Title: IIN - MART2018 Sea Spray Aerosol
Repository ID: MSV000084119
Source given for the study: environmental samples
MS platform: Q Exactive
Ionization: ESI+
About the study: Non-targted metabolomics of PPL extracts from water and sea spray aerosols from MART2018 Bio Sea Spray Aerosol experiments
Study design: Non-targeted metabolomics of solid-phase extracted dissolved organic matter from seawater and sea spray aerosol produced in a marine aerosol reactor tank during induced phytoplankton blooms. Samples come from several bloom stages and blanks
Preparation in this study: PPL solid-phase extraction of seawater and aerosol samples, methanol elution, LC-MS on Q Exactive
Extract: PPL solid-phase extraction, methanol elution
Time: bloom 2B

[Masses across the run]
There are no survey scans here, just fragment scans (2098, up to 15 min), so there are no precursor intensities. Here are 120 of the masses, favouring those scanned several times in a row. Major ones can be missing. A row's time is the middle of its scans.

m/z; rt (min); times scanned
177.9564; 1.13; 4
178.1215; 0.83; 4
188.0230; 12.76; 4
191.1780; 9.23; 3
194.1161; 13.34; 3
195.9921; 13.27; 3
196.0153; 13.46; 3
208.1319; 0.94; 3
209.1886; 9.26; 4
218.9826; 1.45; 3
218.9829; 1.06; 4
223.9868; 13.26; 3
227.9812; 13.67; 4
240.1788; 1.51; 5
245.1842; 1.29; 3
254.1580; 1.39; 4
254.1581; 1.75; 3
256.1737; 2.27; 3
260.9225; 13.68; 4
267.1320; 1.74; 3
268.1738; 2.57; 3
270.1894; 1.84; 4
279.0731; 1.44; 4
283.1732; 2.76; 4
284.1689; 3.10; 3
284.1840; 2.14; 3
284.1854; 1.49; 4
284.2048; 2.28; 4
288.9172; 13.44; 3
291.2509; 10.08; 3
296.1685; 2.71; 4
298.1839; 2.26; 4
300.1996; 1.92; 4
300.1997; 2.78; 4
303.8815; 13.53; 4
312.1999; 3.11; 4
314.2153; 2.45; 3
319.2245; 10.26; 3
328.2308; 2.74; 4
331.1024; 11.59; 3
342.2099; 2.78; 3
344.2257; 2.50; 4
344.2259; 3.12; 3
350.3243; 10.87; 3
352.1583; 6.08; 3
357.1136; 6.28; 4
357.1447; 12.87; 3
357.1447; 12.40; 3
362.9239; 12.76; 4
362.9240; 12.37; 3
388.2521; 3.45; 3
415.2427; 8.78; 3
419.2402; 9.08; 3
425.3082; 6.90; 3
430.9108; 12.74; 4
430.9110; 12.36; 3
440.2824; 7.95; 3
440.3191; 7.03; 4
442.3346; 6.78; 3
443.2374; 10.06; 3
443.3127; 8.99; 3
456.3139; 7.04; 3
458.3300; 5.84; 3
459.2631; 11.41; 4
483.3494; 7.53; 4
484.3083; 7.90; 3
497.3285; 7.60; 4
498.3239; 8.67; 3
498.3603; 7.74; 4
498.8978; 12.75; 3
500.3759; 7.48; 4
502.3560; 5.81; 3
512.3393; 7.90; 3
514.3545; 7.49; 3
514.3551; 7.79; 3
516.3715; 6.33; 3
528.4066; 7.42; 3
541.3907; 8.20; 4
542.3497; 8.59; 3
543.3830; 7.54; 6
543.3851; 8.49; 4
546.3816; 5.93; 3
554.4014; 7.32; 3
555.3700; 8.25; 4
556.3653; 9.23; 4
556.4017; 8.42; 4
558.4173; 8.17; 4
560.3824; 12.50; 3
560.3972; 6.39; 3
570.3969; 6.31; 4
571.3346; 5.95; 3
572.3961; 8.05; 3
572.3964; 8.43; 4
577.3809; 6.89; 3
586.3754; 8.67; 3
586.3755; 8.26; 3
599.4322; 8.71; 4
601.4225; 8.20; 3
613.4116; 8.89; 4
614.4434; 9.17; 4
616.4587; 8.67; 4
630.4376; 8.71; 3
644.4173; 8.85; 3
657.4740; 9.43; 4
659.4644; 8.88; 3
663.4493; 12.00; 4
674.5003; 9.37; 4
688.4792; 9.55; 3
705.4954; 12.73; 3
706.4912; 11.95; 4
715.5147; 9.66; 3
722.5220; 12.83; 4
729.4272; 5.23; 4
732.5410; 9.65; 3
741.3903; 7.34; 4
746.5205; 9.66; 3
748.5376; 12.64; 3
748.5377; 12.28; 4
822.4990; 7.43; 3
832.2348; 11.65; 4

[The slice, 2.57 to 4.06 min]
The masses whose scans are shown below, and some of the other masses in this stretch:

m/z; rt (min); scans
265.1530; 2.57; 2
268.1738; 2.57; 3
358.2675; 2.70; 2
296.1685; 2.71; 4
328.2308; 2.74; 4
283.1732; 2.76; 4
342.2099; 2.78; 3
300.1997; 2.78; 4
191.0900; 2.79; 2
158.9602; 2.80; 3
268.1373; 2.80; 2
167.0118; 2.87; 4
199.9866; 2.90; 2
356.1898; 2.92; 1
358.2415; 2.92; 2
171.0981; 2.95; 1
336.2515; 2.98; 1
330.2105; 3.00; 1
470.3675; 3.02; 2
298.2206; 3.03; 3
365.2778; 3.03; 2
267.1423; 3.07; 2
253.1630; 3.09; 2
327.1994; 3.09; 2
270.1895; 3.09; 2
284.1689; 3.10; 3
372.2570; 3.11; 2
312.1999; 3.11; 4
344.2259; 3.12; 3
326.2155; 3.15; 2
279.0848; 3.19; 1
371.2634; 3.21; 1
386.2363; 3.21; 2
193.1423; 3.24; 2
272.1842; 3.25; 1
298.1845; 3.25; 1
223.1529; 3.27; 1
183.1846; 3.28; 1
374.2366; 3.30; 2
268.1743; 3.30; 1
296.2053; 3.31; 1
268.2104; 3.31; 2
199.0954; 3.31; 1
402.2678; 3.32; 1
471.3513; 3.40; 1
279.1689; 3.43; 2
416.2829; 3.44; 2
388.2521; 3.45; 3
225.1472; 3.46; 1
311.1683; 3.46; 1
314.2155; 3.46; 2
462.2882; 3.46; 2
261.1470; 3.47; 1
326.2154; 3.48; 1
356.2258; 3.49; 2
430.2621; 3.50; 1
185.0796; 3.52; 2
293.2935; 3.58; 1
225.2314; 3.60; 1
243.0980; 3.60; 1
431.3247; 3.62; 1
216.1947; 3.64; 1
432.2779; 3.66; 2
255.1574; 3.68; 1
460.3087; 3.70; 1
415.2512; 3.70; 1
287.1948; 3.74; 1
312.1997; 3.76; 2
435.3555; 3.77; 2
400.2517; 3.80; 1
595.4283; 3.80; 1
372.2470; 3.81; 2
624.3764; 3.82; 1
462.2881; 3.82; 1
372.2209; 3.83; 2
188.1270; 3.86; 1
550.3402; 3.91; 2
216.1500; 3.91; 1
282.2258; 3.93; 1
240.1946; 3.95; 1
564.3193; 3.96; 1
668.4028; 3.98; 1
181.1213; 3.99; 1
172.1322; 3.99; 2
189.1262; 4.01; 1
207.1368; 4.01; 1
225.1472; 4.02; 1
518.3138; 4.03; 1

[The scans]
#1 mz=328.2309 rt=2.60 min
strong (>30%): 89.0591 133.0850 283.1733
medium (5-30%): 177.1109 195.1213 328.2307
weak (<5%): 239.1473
[M+NH4]+ of C14H30O7; best candidate, uncertain: CCOCCOCCOCCOCCOCCOCCO. Estimated probability 0.63.
Chance of each structure for C14H30O7 [M+NH4]+:
  CCOCCOCCOCCOCCOCCOCCO: 63%
  something else: 37%
Peak formulas, by exact mass:
  89.0591: C4H9O2+
  133.0850: C6H13O3+
  177.1109: C8H17O4+
  195.1213: C8H19O5+
  239.1473: C10H23O6+ (C4H11NO lost)
  283.1733: C12H27O7+ (C2H7N lost)
  328.2307: C14H34NO7+ precursor

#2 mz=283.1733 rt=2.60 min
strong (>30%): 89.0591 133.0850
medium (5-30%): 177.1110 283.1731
[M+H]+, C12H26O7, OCCOCCOCCOCCOCCOCCO, Hexaethylene glycol [level 2] Regioisomers cannot be ruled out by MS2.
Peak formulas, by exact mass:
  89.0591: C4H9O2+
  133.0850: C6H13O3+
  177.1110: C8H17O4+
  283.1731: C12H27O7+ precursor

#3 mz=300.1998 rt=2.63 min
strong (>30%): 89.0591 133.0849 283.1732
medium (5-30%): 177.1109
Comes out with scan 2, and the two masses fit one molecule, C12H26O7, as [M+H]+ there and [M+NH4]+ here. Best structure, with high confidence: Hexaethylene glycol, OCCOCCOCCOCCOCCOCCO (C12H26O7, [M+NH4]+). Estimated probability 0.95.
Chance of each structure for C12H26O7 [M+NH4]+:
  Hexaethylene glycol, OCCOCCOCCOCCOCCOCCO: 95%
  something else: 5%
Peak formulas, by exact mass:
  89.0591: C4H9O2+
  133.0849: C6H13O3+
  283.1732: C12H27O7+ (NH3 lost)

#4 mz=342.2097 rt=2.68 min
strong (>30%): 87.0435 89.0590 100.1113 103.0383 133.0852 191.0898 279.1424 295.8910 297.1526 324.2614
Ion formula probably C14H32NO8+. Estimated probability 0.79.
Peak formulas, by exact mass:
  87.0435: C4H7O2+
  89.0590: C4H9O2+
  103.0383: C4H7O3+
  133.0852: C6H13O3+
  279.1424: C12H23O7+
  297.1526: C12H25O8+ (C2H7N lost)

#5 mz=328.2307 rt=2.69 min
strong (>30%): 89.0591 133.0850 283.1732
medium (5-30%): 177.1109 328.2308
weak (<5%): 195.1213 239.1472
[M+NH4]+ of C14H30O7; best candidate, uncertain: CCOCCOCCOCCOCCOCCOCCO. Estimated probability 0.63.
Chance of each structure for C14H30O7 [M+NH4]+:
  CCOCCOCCOCCOCCOCCOCCO: 63%
  something else: 37%
Peak formulas, by exact mass:
  89.0591: C4H9O2+
  133.0850: C6H13O3+
  177.1109: C8H17O4+
  195.1213: C8H19O5+
  239.1472: C10H23O6+ (C4H11NO lost)
  283.1732: C12H27O7+ (C2H7N lost)
  328.2308: C14H34NO7+ precursor

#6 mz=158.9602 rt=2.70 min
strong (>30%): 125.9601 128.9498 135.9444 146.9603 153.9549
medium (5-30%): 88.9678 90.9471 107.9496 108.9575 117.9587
Reads as inorganic or metal-containing ion. Estimated probability 0.80.

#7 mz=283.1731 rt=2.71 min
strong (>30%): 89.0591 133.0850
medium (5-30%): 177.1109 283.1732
[M+H]+ of Hexaethylene glycol (C12H26O7); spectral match. OCCOCCOCCOCCOCCOCCO.
Peak formulas, by exact mass:
  89.0591: C4H9O2+
  133.0850: C6H13O3+
  177.1109: C8H17O4+
  283.1732: C12H27O7+ precursor

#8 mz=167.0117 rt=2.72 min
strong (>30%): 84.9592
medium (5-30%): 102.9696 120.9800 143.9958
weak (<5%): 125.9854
Reads as inorganic or metal-containing ion. Estimated probability 0.80.

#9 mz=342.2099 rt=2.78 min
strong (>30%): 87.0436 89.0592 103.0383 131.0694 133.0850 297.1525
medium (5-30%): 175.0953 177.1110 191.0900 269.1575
Tentatively CCOC(=O)COCCOCCOCCOCCOCCO or a related isomer (C14H28O8, [M+NH4]+). Estimated probability 0.51.
Chance of each structure for C14H28O8 [M+NH4]+:
  CCOC(=O)COCCOCCOCCOCCOCCO: 42%
  something else: 58%
Peak formulas, by exact mass:
  87.0436: C4H7O2+
  89.0592: C4H9O2+
  103.0383: C4H7O3+
  131.0694: C6H11O3+
  133.0850: C6H13O3+
  175.0953: C8H15O4+
  177.1110: C8H17O4+
  269.1575: C11H25O7+ (C3H7NO lost)
  297.1525: C12H25O8+ (C2H7N lost)

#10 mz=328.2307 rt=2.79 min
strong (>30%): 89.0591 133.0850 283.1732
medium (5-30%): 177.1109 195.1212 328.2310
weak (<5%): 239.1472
[M+NH4]+ of C14H30O7; best candidate, uncertain: CCOCCOCCOCCOCCOCCOCCO. Estimated probability 0.63.
Chance of each structure for C14H30O7 [M+NH4]+:
  CCOCCOCCOCCOCCOCCOCCO: 63%
  something else: 37%
Peak formulas, by exact mass:
  89.0591: C4H9O2+
  133.0850: C6H13O3+
  177.1109: C8H17O4+
  195.1212: C8H19O5+
  239.1472: C10H23O6+ (C4H11NO lost)
  283.1732: C12H27O7+ (C2H7N lost)
  328.2310: C14H34NO7+ precursor

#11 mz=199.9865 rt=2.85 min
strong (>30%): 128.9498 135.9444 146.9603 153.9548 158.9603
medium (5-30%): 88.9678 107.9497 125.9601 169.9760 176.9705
Reads as inorganic or metal-containing ion. Estimated probability 0.80.

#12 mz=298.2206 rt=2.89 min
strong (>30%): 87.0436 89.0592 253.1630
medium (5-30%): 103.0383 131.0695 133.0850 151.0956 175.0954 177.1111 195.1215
C13H32NO6+; most likely C13H28O6 as [M+NH4]+. No structure assigned. Estimated probability 0.86.
Peak formulas, by exact mass:
  87.0436: C4H7O2+
  89.0592: C4H9O2+
  103.0383: C4H7O3+
  131.0695: C6H11O3+
  133.0850: C6H13O3+
  151.0956: C6H15O4+
  195.1215: C8H19O5+
  253.1630: C11H25O6+ (C2H7N lost)

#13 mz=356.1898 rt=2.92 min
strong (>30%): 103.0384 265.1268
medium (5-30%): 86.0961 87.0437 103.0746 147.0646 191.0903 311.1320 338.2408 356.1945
[M+NH4]+ of C14H26O9; best candidate, uncertain: CCOC(=O)COCCOCCOCCOCCOCC(=O)O. Estimated probability 0.67. Class: Carboxylic acids and derivatives.
Chance of each structure for C14H26O9 [M+NH4]+:
  CCOC(=O)COCCOCCOCCOCCOCC(=O)O: 67%
  something else: 33%
Peak formulas, by exact mass:
  87.0437: C4H7O2+
  103.0384: C4H7O3+
  103.0746: C5H11O2+
  147.0646: C6H11O4+
  191.0903: C8H15O5+
  265.1268: C11H21O7+ (C3H9NO2 lost)
  311.1320: C12H23O9+ (C2H7N lost)

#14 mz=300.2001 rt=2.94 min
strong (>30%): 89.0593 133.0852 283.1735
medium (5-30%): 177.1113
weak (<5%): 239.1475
This mass peaks at the same time as that of scan 2, and together they fit one molecule, C12H26O7, as [M+H]+ there and [M+NH4]+ here. Best structure, with high confidence: Hexaethylene glycol, OCCOCCOCCOCCOCCOCCO (C12H26O7, [M+NH4]+). Estimated probability 0.95.
Chance of each structure for C12H26O7 [M+NH4]+:
  Hexaethylene glycol, OCCOCCOCCOCCOCCOCCO: 95%
  something else: 5%
Peak formulas, by exact mass:
  89.0593: C4H9O2+
  133.0852: C6H13O3+
  239.1475: C10H23O6+ (C2H7NO lost)
  283.1735: C12H27O7+ (NH3 lost)

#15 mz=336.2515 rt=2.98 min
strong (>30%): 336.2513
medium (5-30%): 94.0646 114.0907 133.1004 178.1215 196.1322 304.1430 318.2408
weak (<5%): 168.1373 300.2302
C20H34NO3+; most likely C20H33NO3 as [M+H]+. No structure assigned. Estimated probability 0.86.
Peak formulas, by exact mass:
  94.0646: C6H8N+
  114.0907: C6H12NO+
  133.1004: C10H13+
  168.1373: C10H18NO+
  178.1215: C11H16NO+
  196.1322: C11H18NO2+
  300.2302: C20H30NO+ (2 H2O lost)
  318.2408: C20H32NO2+ (H2O lost)
  336.2513: C20H34NO3+ precursor

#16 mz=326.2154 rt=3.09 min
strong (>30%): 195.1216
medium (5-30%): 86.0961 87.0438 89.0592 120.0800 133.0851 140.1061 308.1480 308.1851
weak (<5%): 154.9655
Ion formula probably C14H32NO7+. Estimated probability 0.56.
Peak formulas, by exact mass:
  86.0961: C5H12N+
  87.0438: C4H7O2+
  89.0592: C4H9O2+
  120.0800: C8H10N+
  133.0851: C6H13O3+
  140.1061: C8H14NO+
  195.1216: C8H19O5+

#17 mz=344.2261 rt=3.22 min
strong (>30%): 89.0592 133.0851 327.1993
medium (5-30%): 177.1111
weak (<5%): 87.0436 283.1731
Best structure, with high confidence: heptaethylene glycol, OCCOCCOCCOCCOCCOCCOCCO (C14H30O8, [M+NH4]+). Estimated probability 0.96. Class: Organooxygen compounds.
Chance of each structure for C14H30O8 [M+NH4]+:
  heptaethylene glycol, OCCOCCOCCOCCOCCOCCOCCO: 96%
  something else: 4%
Peak formulas, by exact mass:
  87.0436: C4H7O2+
  89.0592: C4H9O2+
  133.0851: C6H13O3+
  177.1111: C8H17O4+
  283.1731: C12H27O7+ (C2H7NO lost)
  327.1993: C14H31O8+ (NH3 lost)

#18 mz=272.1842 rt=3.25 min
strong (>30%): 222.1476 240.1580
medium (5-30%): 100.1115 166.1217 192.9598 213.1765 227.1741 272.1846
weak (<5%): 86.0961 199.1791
C14H26NO4+; most likely C14H25NO4 as [M+H]+. No structure assigned. Estimated probability 0.84.
Peak formulas, by exact mass:
  86.0961: C5H12N+
  100.1115: C6H14N+
  166.1217: C10H16NO+
  222.1476: C13H20NO2+
  240.1580: C13H22NO3+ (CH4O lost)
  272.1846: C14H26NO4+ precursor

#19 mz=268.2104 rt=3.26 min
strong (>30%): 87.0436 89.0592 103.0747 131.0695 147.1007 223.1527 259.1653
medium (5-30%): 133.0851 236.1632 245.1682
Ion formula probably C12H30NO5+. The call may need more than this one scan. Estimated probability 0.70.
Peak formulas, by exact mass:
  87.0436: C4H7O2+
  89.0592: C4H9O2+
  103.0747: C5H11O2+
  131.0695: C6H11O3+
  133.0851: C6H13O3+
  147.1007: C7H15O3+
  223.1527: C10H23O5+ (C2H7N lost)

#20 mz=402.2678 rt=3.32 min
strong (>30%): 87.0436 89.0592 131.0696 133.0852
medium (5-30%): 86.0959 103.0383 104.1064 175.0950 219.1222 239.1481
By mass alone: 133.0852 C6H13O3+, 131.0696 C6H11O3+, 104.1064 C5H14NO+, 103.0383 C4H7O3+, 89.0592 C4H9O2+, 87.0436 C4H7O2+, 86.0959 C5H12N+. Commonly read as 133.0852 (polyethylene glycol unit), 104.1064 (choline), 89.0592 (polyethylene glycol unit), though other structures fit. Formula: undetermined. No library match.

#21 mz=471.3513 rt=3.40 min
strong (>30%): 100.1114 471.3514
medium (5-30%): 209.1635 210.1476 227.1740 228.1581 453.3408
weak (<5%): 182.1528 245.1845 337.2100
Tentatively NCCCCCCNC(=O)CCCCC(=O)NCCCCCCNC(=O)CCCCC(=O)O or a related isomer (C24H46N4O5, [M+H]+). Estimated probability 0.52.
Chance of each structure for C24H46N4O5 [M+H]+:
  NCCCCCCNC(=O)CCCCC(=O)NCCCCCCNC(=O)CCCCC(=O)O: 40%
  something else: 60%
Peak formulas, by exact mass:
  100.1114: C6H14N+
  182.1528: C11H20NO+
  209.1635: C12H21N2O+
  210.1476: C12H20NO2+
  227.1740: C12H23N2O2+
  228.1581: C12H22NO3+
  245.1845: C12H25N2O3+
  453.3408: C24H45N4O4+ (H2O lost)
  471.3514: C24H47N4O5+ precursor

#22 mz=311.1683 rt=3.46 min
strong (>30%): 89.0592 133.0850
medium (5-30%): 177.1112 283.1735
[M+H]+ of C13H26O8; best candidate, uncertain: O=COCCOCCOCCOCCOCCOCCO. Estimated probability 0.69.
Chance of each structure for C13H26O8 [M+H]+:
  O=COCCOCCOCCOCCOCCOCCO: 69%
  something else: 31%
Peak formulas, by exact mass:
  89.0592: C4H9O2+
  133.0850: C6H13O3+
  177.1112: C8H17O4+
  283.1735: C12H27O7+ (CO lost)

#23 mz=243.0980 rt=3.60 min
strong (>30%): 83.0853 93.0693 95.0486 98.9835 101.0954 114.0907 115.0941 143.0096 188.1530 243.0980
By mass alone: 114.0907 C6H12NO+, 101.0954 C6H13O+, 95.0486 C6H7O+, 93.0693 C7H9+, 83.0853 C6H11+. Formula: undetermined. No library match.

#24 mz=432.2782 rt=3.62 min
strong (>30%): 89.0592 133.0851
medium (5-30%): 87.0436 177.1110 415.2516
[M+NH4]+ of C18H38O10, probably Nonaethylene glycol, OCCOCCOCCOCCOCCOCCOCCOCCOCCO. Estimated probability 0.88. Class: Organooxygen compounds.
Chance of each structure for C18H38O10 [M+NH4]+:
  Nonaethylene glycol, OCCOCCOCCOCCOCCOCCOCCOCCOCCO: 88%
  something else: 12%
Peak formulas, by exact mass:
  87.0436: C4H7O2+
  89.0592: C4H9O2+
  133.0851: C6H13O3+
  177.1110: C8H17O4+
  415.2516: C18H39O10+ (NH3 lost)

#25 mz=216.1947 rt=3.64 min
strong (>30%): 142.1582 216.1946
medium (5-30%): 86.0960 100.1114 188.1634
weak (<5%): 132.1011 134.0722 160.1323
C12H26NO2+; most likely C12H25NO2 as [M+H]+. No structure assigned. Estimated probability 0.86.
Chance of each structure for C12H25NO2 [M+H]+:
  ethyl 2-(dibutylamino)acetate, CCCCN(CCCC)CC(=O)OCC: 18%
  something else: 82%
Peak formulas, by exact mass:
  86.0960: C5H12N+
  100.1114: C6H14N+
  132.1011: C6H14NO2+ (C6H12 lost)
  142.1582: C9H20N+ (C3H6O2 lost)
  160.1323: C8H18NO2+ (C4H8 lost)
  188.1634: C10H22NO2+ (C2H4 lost)
  216.1946: C12H26NO2+ precursor

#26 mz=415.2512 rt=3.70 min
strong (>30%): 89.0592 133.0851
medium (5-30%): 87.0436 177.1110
Appears at about the same time as scan 24, and the two masses fit one molecule, C18H38O10, as [M+NH4]+ there and [M+H]+ here. C18H38O10, [M+H]+: Nonaethylene glycol or an isomer (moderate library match). O(CCOCCO)CCOCCOCCOCCOCCOCCOCCO.
Peak formulas, by exact mass:
  87.0436: C4H7O2+
  89.0592: C4H9O2+
  133.0851: C6H13O3+
  177.1110: C8H17O4+

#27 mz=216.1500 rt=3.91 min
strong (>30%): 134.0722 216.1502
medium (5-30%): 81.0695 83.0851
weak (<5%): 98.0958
C12H23ClN+; most likely C12H22ClN as [M+H]+. No structure assigned. Estimated probability 0.99.
Chance of each structure for C12H22ClN [M+H]+:
  2-chloro-N-cyclohexylcyclohexan-1-amine, ClC1CCCCC1NC1CCCCC1: 36%
  4-chloro-N-cyclohexylcyclohexan-1-amine, ClC1CCC(NC2CCCCC2)CC1: 6%
  N-[(3-chlorocyclopentyl)methyl]cyclohexanamine, ClC1CCC(CNC2CCCCC2)C1: 5%
  N-[(2-chlorocyclopentyl)methyl]cyclohexanamine, ClC1CCCC1CNC1CCCCC1: 4%
  something else: 49%
Peak formulas, by exact mass:
  81.0695: C6H9+
  83.0851: C6H11+
  98.0958: C6H12N+
  134.0722: C6H13ClN+ (C6H10 lost)
  216.1502: C12H23ClN+ precursor

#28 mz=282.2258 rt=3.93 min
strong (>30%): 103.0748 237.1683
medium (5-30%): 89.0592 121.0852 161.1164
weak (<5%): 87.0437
C13H32NO5+; most likely C13H28O5 as [M+NH4]+. No structure assigned. Estimated probability 0.73.
Peak formulas, by exact mass:
  87.0437: C4H7O2+
  89.0592: C4H9O2+
  103.0748: C5H11O2+
  121.0852: C5H13O3+
  237.1683: C11H25O5+ (C2H7N lost)

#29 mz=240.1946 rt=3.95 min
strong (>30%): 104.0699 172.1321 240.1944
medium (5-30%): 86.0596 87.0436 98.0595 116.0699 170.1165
C14H26NO2+; most likely C14H25NO2 as [M+H]+. No structure assigned. Estimated probability 0.93.
Chance of each structure for C14H25NO2 [M+H]+:
  CC(C)=CCN(CC=C(C)C)CCCC(=O)O (in silico): 11%
  something else: 89%
Peak formulas, by exact mass:
  86.0596: C4H8NO+
  87.0436: C4H7O2+
  98.0595: C5H8NO+
  104.0699: C4H10NO2+
  116.0699: C5H10NO2+
  170.1165: C9H16NO2+ (C5H10 lost)
  172.1321: C9H18NO2+ (C5H8 lost)
  240.1944: C14H26NO2+ precursor

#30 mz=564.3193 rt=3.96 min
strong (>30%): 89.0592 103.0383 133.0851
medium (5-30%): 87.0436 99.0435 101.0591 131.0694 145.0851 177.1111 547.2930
C23H50NO14+; most likely C23H46O14 as [M+NH4]+. No structure assigned. Estimated probability 0.99. Class: Glycerolipids.
Peak formulas, by exact mass:
  87.0436: C4H7O2+
  89.0592: C4H9O2+
  99.0435: C5H7O2+
  101.0591: C5H9O2+
  103.0383: C4H7O3+
  131.0694: C6H11O3+
  133.0851: C6H13O3+
  145.0851: C7H13O3+
  177.1111: C8H17O4+
  547.2930: C23H47O14+ (NH3 lost)

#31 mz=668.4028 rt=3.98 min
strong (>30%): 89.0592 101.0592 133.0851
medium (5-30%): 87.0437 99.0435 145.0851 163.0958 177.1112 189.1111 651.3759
C28H62NO16+; most likely C28H58O16 as [M+NH4]+. No structure assigned. Estimated probability 0.96.
Peak formulas, by exact mass:
  87.0437: C4H7O2+
  89.0592: C4H9O2+
  99.0435: C5H7O2+
  101.0592: C5H9O2+
  133.0851: C6H13O3+
  145.0851: C7H13O3+
  163.0958: C7H15O4+
  177.1112: C8H17O4+
  189.1111: C9H17O4+
  651.3759: C28H59O16+ (NH3 lost)

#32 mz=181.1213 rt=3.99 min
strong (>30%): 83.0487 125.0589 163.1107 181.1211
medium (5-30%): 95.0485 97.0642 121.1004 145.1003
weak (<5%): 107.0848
C11H17O2+; most likely C11H16O2 as [M+H]+. No structure assigned. Estimated probability 0.96.
Chance of each structure for C11H16O2 [M+H]+:
  3-methyl-1-(7-oxabicyclo[2.2.1]heptan-2-yl)but-2-en-1-one, CC(C)=CC(=O)C1CC2CCC1O2: 10%
  2,2-dimethyl-5,6,7,8-tetrahydro-3H-chromen-4-one, CC1(C)CC(=O)C2=C(CCCC2)O1: 6%
  CC(C)=CC(=O)CC1CCCC1=O (in silico): 3%
  something else: 81%
Peak formulas, by exact mass:
  83.0487: C5H7O+ (C6H10O lost)
  95.0485: C6H7O+ (C5H10O lost)
  97.0642: C6H9O+ (C5H8O lost)
  107.0848: C8H11+ (C3H6O2 lost)
  121.1004: C9H13+ (C2H4O2 lost)
  125.0589: C7H9O2+ (C4H8 lost)
  145.1003: C11H13+ (2 H2O lost)
  163.1107: C11H15O+ (H2O lost)
  181.1211: C11H17O2+ precursor

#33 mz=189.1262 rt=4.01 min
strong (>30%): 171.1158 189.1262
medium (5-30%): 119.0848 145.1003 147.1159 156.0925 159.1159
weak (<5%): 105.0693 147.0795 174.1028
Composition C13H17O+; not identified further. Estimated probability 1.00.
Peak formulas, by exact mass:
  105.0693: C8H9+ (C5H8O lost)
  119.0848: C9H11+ (C4H6O lost)
  145.1003: C11H13+ (C2H4O lost)
  147.0795: C10H11O+ (C3H6 lost)
  147.1159: C11H15+ (C2H2O lost)
  156.0925: C12H12+•
  159.1159: C12H15+ (CH2O lost)
  171.1158: C13H15+ (H2O lost)
  189.1262: C13H17O+ precursor

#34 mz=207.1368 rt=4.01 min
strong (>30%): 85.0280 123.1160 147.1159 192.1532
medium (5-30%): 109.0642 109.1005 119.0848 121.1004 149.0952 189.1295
Composition C13H19O2+; not identified further. Estimated probability 1.00.
Peak formulas, by exact mass:
  85.0280: C4H5O2+
  109.0642: C7H9O+ (C6H10O lost)
  109.1005: C8H13+ (C5H6O2 lost)
  119.0848: C9H11+ (C4H8O2 lost)
  121.1004: C9H13+ (C4H6O2 lost)
  123.1160: C9H15+ (C4H4O2 lost)
  147.1159: C11H15+ (C2H4O2 lost)
  149.0952: C10H13O+ (C3H6O lost)

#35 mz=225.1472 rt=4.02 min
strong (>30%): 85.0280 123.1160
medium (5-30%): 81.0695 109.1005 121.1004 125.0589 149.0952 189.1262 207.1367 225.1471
Composition C13H21O3+; not identified further. Estimated probability 1.00.
Peak formulas, by exact mass:
  81.0695: C6H9+
  85.0280: C4H5O2+
  109.1005: C8H13+
  121.1004: C9H13+
  123.1160: C9H15+
  125.0589: C7H9O2+
  149.0952: C10H13O+ (C3H8O2 lost)
  189.1262: C13H17O+ (2 H2O lost)
  207.1367: C13H19O2+ (H2O lost)
  225.1471: C13H21O3+ precursor

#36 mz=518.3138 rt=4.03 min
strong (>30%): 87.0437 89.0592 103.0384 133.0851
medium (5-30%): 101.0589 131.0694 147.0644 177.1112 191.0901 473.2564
C22H48NO12+; most likely C22H44O12 as [M+NH4]+. No structure assigned. Estimated probability 0.93.
Chance of each structure for C22H44O12 [M+NH4]+:
  CCOC(=O)COCCOCCOCCOCCOCCOCCOCCOCCOCCO (in silico): 20%
  COC(=O)CCOCCOCCOCCOCCOCCOCCOCCOCCOCCO: 3%
  something else: 77%
Peak formulas, by exact mass:
  87.0437: C4H7O2+
  89.0592: C4H9O2+
  101.0589: C5H9O2+
  103.0384: C4H7O3+
  131.0694: C6H11O3+
  133.0851: C6H13O3+
  147.0644: C6H11O4+
  177.1112: C8H17O4+
  191.0901: C8H15O5+
  473.2564: C20H41O12+ (C2H7N lost)

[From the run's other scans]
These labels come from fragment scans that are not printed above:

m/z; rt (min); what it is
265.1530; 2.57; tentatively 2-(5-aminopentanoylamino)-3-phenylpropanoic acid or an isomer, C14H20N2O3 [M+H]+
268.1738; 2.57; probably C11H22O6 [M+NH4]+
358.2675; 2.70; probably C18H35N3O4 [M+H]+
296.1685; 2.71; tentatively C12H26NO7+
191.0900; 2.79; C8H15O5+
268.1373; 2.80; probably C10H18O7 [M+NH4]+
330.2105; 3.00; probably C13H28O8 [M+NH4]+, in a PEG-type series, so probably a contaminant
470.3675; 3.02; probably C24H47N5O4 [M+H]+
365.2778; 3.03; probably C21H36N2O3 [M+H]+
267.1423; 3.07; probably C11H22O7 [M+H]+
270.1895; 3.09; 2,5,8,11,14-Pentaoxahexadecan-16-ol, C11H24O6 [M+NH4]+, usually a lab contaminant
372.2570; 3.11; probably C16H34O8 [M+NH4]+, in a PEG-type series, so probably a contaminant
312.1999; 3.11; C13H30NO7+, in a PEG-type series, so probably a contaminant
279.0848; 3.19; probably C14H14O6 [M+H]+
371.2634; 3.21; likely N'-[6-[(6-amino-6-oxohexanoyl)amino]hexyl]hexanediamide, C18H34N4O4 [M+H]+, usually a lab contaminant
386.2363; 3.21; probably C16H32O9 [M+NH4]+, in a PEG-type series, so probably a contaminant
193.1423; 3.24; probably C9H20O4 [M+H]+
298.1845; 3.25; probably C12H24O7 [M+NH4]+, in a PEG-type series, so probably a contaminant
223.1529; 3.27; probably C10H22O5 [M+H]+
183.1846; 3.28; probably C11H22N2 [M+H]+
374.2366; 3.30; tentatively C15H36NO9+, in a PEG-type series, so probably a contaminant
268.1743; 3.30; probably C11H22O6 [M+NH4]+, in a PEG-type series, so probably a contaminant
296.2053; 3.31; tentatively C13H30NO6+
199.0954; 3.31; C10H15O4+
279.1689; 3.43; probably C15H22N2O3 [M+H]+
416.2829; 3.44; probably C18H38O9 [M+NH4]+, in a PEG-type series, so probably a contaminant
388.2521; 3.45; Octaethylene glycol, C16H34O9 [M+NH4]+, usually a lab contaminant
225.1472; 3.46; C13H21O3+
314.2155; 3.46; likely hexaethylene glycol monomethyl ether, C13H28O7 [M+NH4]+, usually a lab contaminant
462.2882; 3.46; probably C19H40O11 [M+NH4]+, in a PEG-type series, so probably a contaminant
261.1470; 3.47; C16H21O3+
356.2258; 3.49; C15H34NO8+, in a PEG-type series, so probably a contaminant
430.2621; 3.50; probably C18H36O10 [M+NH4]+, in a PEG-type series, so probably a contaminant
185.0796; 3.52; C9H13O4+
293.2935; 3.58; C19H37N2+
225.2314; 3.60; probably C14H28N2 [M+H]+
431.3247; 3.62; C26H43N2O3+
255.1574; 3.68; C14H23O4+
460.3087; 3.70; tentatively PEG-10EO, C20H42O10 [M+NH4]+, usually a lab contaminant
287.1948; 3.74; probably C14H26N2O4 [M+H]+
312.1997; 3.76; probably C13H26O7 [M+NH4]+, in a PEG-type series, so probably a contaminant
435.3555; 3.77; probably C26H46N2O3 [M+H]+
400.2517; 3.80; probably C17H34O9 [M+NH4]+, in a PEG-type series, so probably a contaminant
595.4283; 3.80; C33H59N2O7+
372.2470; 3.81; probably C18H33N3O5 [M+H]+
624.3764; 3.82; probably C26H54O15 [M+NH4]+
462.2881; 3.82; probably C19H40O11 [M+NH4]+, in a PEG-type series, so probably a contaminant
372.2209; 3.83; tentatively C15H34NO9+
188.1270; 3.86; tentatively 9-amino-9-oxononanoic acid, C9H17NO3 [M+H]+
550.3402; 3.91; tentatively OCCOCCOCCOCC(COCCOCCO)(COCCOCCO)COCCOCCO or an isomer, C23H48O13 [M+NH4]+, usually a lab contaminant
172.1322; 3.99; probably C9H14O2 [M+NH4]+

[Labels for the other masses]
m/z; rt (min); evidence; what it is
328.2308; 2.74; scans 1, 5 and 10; tentatively CCOCCOCCOCCOCCOCCOCCO, C14H30O7 [M+NH4]+, usually a lab contaminant
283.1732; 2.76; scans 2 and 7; putatively Hexaethylene glycol, C12H26O7 [M+H]+, usually a lab contaminant
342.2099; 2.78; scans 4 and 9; tentatively CCOC(=O)COCCOCCOCCOCCOCCO or an isomer, C14H28O8 [M+NH4]+, usually a lab contaminant
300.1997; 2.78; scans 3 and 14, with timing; probably [M+NH4]+ of the molecule that gives 283.1732 (putatively Hexaethylene glycol), usually a lab contaminant
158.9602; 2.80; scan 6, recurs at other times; probably an inorganic or metal-containing ion (perhaps background, or a peak's tail)
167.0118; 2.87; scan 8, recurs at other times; probably an inorganic or metal-containing ion (perhaps background, or a peak's tail)
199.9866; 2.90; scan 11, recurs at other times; probably an inorganic or metal-containing ion (perhaps background, or a peak's tail)
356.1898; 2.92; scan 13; tentatively CCOC(=O)COCCOCCOCCOCCOCC(=O)O, C14H26O9 [M+NH4]+, usually a lab contaminant
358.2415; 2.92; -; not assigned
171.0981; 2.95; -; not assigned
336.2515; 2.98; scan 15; probably C20H33NO3 [M+H]+
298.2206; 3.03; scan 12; probably C13H28O6 [M+NH4]+
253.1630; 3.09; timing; probably [M+H]+ of the molecule that gives 270.1895 (2,5,8,11,14-Pentaoxahexadecan-16-ol), usually a lab contaminant
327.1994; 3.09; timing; probably [M+H]+ of the molecule that gives 344.2259 (heptaethylene glycol), usually a lab contaminant
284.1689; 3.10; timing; probably [M+NH4]+ of the molecule that gives 267.1423 (C11H22O7)
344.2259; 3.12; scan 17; heptaethylene glycol, C14H30O8 [M+NH4]+, usually a lab contaminant
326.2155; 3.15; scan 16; tentatively C14H32NO7+
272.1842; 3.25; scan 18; probably C14H25NO4 [M+H]+
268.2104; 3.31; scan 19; tentatively C12H30NO5+
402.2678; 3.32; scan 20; not assigned
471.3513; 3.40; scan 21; tentatively NCCCCCCNC(=O)CCCCC(=O)NCCCCCCNC(=O)CCCCC(=O)O or an isomer, C24H46N4O5 [M+H]+, usually a lab contaminant
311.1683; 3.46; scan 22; tentatively O=COCCOCCOCCOCCOCCOCCO, C13H26O8 [M+H]+, usually a lab contaminant
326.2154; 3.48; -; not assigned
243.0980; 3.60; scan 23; not assigned
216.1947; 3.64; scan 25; probably C12H25NO2 [M+H]+
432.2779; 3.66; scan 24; likely Nonaethylene glycol, C18H38O10 [M+NH4]+, usually a lab contaminant
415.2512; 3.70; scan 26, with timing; probably [M+H]+ of the molecule that gives 432.2779 (likely Nonaethylene glycol), usually a lab contaminant
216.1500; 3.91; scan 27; probably C12H22ClN [M+H]+
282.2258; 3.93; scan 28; probably C13H28O5 [M+NH4]+
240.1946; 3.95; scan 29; probably C14H25NO2 [M+H]+
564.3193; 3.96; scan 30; probably C23H46O14 [M+NH4]+
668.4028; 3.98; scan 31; probably C28H58O16 [M+NH4]+
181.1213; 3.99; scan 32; probably C11H16O2 [M+H]+
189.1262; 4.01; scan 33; C13H17O+
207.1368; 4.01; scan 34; C13H19O2+
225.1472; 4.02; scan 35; C13H21O3+
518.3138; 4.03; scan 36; probably C22H44O12 [M+NH4]+, in a PEG-type series, so probably a contaminant

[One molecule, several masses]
- At 2.76 min, 2 masses probably come from one molecule, putatively Hexaethylene glycol (C12H26O7), usually a lab contaminant: 283.1732 [M+H]+ and 300.1997 [M+NH4]+.
- At 3.07 min, 2 masses probably come from one molecule, C11H22O7: 267.1423 [M+H]+ and 284.1689 [M+NH4]+.
- At 3.09 min, 2 masses probably come from one molecule, 2,5,8,11,14-Pentaoxahexadecan-16-ol (C11H24O6), usually a lab contaminant: 270.1895 [M+NH4]+ and 253.1630 [M+H]+.
- At 3.12 min, 2 masses probably come from one molecule, heptaethylene glycol (C14H30O8), usually a lab contaminant: 344.2259 [M+NH4]+ and 327.1994 [M+H]+.
- At 3.66 min, 2 masses probably come from one molecule, likely Nonaethylene glycol (C18H38O10), usually a lab contaminant: 432.2779 [M+NH4]+ and 415.2512 [M+H]+.